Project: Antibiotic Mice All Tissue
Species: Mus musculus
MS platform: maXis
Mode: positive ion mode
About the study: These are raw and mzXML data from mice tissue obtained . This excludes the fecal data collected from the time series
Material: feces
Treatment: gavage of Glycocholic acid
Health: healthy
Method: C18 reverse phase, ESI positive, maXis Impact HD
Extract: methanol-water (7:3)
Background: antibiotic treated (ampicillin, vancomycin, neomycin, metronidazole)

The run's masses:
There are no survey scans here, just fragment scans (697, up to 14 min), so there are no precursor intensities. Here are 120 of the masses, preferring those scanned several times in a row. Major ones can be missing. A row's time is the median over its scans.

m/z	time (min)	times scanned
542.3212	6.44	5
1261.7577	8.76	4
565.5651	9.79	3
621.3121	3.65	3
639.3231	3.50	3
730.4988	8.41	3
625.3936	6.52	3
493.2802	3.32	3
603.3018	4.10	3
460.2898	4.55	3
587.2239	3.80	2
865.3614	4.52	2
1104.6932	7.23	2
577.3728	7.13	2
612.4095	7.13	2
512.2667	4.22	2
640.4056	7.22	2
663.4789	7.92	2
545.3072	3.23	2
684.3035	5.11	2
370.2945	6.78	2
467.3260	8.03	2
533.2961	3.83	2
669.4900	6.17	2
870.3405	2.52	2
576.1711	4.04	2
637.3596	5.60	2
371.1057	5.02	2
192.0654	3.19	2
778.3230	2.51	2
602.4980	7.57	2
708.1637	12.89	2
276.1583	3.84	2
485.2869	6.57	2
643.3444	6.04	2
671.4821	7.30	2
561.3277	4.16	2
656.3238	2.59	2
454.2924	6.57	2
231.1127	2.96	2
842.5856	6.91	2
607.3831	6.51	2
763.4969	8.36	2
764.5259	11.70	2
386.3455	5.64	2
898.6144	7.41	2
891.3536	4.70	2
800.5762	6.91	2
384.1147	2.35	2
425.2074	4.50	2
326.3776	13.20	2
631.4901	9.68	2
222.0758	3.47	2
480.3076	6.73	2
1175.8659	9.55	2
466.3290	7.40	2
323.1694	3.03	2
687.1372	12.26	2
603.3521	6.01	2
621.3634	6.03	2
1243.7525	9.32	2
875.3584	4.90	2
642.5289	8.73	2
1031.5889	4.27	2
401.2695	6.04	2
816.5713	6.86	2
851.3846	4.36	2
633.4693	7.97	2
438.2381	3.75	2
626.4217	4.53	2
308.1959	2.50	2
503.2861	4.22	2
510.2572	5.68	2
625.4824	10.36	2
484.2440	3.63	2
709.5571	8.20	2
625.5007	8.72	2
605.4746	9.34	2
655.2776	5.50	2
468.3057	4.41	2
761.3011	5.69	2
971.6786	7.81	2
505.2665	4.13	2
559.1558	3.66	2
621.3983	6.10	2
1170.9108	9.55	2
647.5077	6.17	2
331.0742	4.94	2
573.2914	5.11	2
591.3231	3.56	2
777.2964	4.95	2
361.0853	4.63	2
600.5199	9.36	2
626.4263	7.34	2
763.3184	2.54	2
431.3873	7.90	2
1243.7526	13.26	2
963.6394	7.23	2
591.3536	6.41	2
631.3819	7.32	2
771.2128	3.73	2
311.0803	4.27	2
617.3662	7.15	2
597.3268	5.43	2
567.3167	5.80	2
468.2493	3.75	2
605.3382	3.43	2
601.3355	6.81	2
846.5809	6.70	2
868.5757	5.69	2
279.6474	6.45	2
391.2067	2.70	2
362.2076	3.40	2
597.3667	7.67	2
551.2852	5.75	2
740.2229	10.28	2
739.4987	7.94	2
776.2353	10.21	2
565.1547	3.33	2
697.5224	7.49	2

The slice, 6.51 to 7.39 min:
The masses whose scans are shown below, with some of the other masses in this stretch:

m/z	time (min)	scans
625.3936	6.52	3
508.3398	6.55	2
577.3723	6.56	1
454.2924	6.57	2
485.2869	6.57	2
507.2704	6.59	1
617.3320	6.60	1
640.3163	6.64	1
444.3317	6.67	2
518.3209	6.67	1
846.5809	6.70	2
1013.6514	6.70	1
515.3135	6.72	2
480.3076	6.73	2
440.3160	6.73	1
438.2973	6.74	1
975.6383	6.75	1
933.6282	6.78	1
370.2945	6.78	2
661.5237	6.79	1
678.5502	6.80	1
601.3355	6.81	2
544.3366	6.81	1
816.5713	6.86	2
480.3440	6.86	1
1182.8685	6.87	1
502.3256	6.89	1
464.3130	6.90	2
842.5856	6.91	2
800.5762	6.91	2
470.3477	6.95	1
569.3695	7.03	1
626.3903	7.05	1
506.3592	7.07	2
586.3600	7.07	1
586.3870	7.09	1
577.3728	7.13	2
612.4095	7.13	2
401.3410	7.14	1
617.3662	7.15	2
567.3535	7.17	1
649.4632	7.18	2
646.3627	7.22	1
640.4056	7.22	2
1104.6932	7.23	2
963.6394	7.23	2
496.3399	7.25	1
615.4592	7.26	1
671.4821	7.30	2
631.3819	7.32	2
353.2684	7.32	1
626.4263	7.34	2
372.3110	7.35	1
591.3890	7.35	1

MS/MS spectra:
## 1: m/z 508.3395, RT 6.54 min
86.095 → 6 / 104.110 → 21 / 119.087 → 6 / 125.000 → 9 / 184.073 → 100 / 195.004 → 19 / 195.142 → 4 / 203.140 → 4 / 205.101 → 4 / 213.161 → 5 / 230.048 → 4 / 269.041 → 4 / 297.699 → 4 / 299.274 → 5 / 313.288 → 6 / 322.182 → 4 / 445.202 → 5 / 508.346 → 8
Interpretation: Likely the lipid LPC 17:1 (C25H50NO7P, [M+H]+).

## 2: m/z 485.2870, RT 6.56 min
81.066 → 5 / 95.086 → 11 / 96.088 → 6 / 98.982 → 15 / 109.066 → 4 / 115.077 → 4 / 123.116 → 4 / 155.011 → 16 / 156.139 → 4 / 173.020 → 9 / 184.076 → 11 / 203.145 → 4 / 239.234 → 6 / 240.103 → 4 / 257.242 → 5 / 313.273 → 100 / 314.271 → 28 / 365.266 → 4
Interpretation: Likely the lipid LPG 16:0 (C22H45O9P, [M+H]+). This scan alone may not settle the call.

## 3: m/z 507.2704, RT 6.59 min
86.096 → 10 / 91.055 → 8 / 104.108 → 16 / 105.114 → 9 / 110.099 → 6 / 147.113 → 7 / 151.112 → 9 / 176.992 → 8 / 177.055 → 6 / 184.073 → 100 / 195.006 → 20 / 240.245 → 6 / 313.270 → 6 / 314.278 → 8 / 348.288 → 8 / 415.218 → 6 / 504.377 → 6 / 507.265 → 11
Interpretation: Appears at about the same time as scan 2, and the two masses fit one molecule, C22H45O9P, as [M+H]+ there and [M+Na]+ here. From this scan alone: Low-mass fragments fit 151.112 C10H15O+, 105.114 C3H13N4+, 91.055 C7H7+, 86.096 C5H12N+. Formula: undetermined. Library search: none.

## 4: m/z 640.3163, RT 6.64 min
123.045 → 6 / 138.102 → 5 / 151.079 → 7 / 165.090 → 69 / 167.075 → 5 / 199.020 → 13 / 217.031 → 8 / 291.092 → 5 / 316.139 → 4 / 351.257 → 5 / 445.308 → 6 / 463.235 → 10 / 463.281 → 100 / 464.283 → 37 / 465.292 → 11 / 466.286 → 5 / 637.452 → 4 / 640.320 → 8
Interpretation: Ion formula probably C37H43N4O6+. The selected precursor is its M+1 isotope peak.

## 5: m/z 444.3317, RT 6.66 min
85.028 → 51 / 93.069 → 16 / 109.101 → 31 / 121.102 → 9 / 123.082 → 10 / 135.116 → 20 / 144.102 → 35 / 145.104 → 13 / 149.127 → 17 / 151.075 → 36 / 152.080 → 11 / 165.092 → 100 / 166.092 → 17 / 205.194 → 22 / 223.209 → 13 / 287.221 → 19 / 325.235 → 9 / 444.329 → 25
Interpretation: acylcarnitine; CAR 17:1;O2; C24H45NO6; [M+H]+.

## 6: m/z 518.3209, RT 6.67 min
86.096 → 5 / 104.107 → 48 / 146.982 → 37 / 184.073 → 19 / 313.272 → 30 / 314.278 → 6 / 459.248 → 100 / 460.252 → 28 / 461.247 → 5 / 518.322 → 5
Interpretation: Level 3: C24H50NO7P | [M+Na]+ | LPC 16:0 or isomer.

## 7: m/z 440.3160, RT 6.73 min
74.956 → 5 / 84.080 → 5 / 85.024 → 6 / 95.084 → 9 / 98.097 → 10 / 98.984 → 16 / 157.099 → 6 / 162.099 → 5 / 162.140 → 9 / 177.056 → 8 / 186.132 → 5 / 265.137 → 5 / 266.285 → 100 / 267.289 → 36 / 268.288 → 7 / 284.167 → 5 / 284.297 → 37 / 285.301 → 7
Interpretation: Ion formula probably C28H42NO3+.

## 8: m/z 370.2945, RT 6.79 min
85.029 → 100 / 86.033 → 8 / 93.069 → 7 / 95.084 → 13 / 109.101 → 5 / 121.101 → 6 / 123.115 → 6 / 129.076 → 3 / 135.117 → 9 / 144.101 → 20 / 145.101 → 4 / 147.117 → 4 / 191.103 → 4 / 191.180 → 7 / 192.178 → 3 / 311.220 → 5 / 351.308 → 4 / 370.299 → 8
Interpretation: Fragments are those of a acylcarnitine. Mass fits CAR 14:1, C21H39NO4, as [M+H]+.

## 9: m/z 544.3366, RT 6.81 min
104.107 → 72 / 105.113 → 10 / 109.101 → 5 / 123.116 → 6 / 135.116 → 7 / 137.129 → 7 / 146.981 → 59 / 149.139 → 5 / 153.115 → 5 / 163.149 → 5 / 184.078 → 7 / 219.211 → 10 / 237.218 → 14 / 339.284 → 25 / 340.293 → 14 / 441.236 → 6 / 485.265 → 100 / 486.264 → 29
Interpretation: C26H52NNaO7P+; most likely C26H52NO7P as [M+Na]+. No structure assigned.

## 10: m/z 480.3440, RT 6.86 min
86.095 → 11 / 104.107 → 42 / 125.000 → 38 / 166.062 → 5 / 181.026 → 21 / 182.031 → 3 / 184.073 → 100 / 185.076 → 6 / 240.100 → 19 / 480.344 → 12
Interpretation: Composition C24H51NO6P+; not identified further.

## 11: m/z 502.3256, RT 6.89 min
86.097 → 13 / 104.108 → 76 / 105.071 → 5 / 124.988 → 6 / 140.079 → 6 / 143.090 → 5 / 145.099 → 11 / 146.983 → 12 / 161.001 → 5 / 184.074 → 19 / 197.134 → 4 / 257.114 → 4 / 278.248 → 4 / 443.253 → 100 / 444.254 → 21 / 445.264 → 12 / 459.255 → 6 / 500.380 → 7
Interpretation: Mass differences fit C3H9N to 443.253. Composition C24H50NNaO6P+; not identified further. This scan alone may not settle the call.

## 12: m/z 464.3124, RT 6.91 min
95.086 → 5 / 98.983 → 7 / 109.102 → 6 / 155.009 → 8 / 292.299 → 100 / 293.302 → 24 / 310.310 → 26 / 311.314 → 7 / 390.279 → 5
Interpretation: C23H47NO6P+; most likely C23H46NO6P as [M+H]+. No structure assigned. Class: Glycerophospholipids.
Chance of each structure for C23H46NO6P [M+H]+: CCCCCC=CCC=CCCCCCCCCNCCOP(=O)(O)OCC(O)CO (in silico): 0.14; other: 0.86

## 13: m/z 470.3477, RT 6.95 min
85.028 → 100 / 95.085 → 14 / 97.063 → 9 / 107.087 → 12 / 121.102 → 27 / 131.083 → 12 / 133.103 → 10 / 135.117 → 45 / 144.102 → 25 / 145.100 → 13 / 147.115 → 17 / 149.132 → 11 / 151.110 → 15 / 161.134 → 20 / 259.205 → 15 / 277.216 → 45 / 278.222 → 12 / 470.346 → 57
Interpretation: Fragments are those of a acylcarnitine. Mass fits CAR 19:2;O2, C26H47NO6, as [M+H]+.

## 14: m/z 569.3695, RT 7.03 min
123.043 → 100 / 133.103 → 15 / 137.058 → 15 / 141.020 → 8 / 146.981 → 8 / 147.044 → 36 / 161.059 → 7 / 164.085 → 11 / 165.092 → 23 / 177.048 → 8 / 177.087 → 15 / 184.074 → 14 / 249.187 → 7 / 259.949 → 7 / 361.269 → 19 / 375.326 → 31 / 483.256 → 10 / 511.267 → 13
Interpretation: Ion formula probably C31H53O9+. This scan alone may not settle the call.

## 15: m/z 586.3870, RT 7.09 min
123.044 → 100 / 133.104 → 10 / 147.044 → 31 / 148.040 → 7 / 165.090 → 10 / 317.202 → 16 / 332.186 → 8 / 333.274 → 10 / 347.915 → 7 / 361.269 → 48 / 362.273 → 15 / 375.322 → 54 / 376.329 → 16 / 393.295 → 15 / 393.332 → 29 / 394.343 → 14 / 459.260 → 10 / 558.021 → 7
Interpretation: Low-mass fragments fit 123.044 C7H7O2+. Formula: undetermined. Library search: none.

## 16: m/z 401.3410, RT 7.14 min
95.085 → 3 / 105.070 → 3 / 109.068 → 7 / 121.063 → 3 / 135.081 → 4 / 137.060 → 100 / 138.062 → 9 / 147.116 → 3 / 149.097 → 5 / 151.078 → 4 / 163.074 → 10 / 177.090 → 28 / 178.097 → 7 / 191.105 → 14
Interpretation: Composition C27H45O2+; not identified further.

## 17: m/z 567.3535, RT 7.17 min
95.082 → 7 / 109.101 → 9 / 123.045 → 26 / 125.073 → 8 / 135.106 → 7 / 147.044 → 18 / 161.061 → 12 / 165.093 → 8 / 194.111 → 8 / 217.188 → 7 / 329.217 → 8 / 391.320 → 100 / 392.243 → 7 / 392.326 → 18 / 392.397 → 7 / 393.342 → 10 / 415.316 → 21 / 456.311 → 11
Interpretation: Mass differences fit C6H8O6 to 391.320. Low-mass fragments fit 109.101 C8H13+. Formula: undetermined. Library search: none.

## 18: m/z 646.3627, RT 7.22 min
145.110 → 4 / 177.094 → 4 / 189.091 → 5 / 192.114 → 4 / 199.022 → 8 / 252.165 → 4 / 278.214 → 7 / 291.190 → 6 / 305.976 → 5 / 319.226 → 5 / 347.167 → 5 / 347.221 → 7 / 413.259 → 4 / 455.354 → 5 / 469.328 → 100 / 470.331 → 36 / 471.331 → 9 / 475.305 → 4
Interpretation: Ion formula probably C34H54NaO10+. The selected precursor is its M+1 isotope peak.

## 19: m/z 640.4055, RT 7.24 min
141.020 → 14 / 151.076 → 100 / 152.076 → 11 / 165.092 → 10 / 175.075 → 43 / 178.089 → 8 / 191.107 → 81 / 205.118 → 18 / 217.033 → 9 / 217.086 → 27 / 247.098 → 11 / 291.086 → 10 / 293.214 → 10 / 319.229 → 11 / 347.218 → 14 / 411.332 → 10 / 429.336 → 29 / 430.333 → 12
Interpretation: Ion formula probably C34H58NO10+.
Chance of each structure for C34H54O10 [M+NH4]+: Cc1c(OC2OC(C(=O)O)C(O)C(O)C2O)cc2c(c1C)OC(C)(CCCC(C)CCCC(C)CCCC(C)C(=O)O)CC2 (in silico): 0.07; Cc1c(O)cc2c(c1C)OC(C)(CCCC(C)CCCC(C)CCCC(C)C(=O)OC1OC(C(=O)O)C(O)C(O)C1O)CC2 (in silico): 0.03; other: 0.90

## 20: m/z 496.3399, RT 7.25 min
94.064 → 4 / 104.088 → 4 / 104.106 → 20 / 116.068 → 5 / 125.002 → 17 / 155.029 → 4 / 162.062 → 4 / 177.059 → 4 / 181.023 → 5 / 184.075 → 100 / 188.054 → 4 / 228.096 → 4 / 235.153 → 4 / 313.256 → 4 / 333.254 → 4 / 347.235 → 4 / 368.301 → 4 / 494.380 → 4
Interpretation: Composition C24H51NO7P+; not identified further.

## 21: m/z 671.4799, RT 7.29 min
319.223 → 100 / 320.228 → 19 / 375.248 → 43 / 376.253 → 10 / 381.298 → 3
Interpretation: Ion formula probably C39H68NaO7+.

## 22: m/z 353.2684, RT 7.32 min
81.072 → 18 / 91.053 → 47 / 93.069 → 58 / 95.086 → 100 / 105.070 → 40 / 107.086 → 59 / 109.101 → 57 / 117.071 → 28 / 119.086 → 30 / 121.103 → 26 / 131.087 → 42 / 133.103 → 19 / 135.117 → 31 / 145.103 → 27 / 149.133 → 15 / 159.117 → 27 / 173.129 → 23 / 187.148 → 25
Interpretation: A weak lead: MG 18:3, C21H36O4, [M+H]+.

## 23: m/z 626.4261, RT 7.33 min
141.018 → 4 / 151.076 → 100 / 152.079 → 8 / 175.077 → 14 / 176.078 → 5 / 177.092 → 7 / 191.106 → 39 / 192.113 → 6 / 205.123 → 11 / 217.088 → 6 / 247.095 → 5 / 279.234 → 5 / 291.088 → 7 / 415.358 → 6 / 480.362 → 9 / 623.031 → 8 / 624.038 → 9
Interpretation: C34H60NO9+; most likely C34H56O9 as [M+NH4]+. No structure assigned.

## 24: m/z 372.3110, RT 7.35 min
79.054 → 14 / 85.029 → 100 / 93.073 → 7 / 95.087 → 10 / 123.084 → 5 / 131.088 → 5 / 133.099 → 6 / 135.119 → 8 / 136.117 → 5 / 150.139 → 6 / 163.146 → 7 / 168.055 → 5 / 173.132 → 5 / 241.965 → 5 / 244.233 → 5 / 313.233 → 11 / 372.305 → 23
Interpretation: Composition C21H42NO4+; not identified further.

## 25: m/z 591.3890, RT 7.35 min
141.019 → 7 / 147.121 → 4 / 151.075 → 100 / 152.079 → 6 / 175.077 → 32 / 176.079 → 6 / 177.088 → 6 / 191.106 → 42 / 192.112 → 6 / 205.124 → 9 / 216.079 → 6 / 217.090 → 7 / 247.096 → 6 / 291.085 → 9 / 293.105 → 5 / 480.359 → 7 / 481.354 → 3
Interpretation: Elutes with scan 23, and the two masses fit one molecule, C34H56O9, as [M+NH4]+ there and [M+H-H2O]+ here. That would make the ion C34H55O8+.

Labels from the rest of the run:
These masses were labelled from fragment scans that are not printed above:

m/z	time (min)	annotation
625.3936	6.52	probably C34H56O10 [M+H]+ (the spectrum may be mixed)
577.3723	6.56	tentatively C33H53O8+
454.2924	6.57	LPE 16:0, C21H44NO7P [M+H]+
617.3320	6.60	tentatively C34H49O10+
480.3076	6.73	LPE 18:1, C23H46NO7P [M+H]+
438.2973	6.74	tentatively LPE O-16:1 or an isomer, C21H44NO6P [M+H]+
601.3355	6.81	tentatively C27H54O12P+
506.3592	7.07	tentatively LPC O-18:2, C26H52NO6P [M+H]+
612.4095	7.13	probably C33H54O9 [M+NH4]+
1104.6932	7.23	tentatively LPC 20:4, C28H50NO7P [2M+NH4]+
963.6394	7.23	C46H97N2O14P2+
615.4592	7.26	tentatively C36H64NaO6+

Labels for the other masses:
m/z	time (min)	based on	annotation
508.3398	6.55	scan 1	likely LPC 17:1, C25H50NO7P [M+H]+
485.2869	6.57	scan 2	likely LPG 16:0, C22H45O9P [M+H]+
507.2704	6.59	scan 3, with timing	probably [M+Na]+ of the molecule that gives 485.2869 (likely LPG 16:0)
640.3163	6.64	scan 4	perhaps an isotope peak of C37H43N4O6+
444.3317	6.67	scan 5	CAR 17:1;O2, C24H45NO6 [M+H]+
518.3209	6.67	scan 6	tentatively LPC 16:0 or an isomer, C24H50NO7P [M+Na]+
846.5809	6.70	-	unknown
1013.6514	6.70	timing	probably [2M+Na]+ of the molecule that gives 518.3209 (tentatively LPC 16:0 or an isomer)
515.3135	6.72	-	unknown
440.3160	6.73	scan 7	tentatively C28H42NO3+
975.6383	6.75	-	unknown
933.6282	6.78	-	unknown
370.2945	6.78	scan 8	CAR 14:1, C21H39NO4 [M+H]+
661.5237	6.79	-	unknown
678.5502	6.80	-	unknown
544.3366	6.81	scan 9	probably C26H52NO7P [M+Na]+
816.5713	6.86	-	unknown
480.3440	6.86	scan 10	C24H51NO6P+
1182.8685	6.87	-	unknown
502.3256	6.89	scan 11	probably C24H50NNaO6P+
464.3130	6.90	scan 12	probably C23H46NO6P [M+H]+
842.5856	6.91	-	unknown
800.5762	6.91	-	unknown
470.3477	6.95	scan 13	CAR 19:2;O2, C26H47NO6 [M+H]+
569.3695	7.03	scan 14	tentatively C31H53O9+
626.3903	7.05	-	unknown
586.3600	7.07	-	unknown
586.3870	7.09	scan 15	unknown
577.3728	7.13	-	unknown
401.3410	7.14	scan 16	C27H45O2+
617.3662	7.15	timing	probably [M+Na]+ of the molecule that gives 612.4095 (C33H54O9)
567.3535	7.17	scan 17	unknown
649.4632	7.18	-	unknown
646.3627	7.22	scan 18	perhaps an isotope peak of C34H54NaO10+
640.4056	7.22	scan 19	tentatively C34H58NO10+
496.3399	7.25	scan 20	C24H51NO7P+
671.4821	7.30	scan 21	tentatively C39H68NaO7+
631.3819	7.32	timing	probably [M+Na]+ of the molecule that gives 626.4263 (C34H56O9)
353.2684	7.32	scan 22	tentatively MG 18:3, C21H36O4 [M+H]+
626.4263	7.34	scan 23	probably C34H56O9 [M+NH4]+
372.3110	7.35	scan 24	probably C21H42NO4+
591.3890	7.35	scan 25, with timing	probably [M+H-H2O]+ of the molecule that gives 626.4263 (C34H56O9)

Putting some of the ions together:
- At 6.57 min, 2 masses probably come from one molecule, likely LPG 16:0 (C22H45O9P): 485.2869 [M+H]+ and 507.2704 [M+Na]+.
- At 6.67 min, 2 masses probably come from one molecule, tentatively LPC 16:0 or an isomer (C24H50NO7P): 518.3209 [M+Na]+ and 1013.6514 [2M+Na]+.
- At 7.13 min, 2 masses probably come from one molecule, C33H54O9: 612.4095 [M+NH4]+ and 617.3662 [M+Na]+.
- At 7.34 min, 3 masses probably come from one molecule, C34H56O9: 626.4263 [M+NH4]+, 631.3819 [M+Na]+ and 591.3890 [M+H-H2O]+.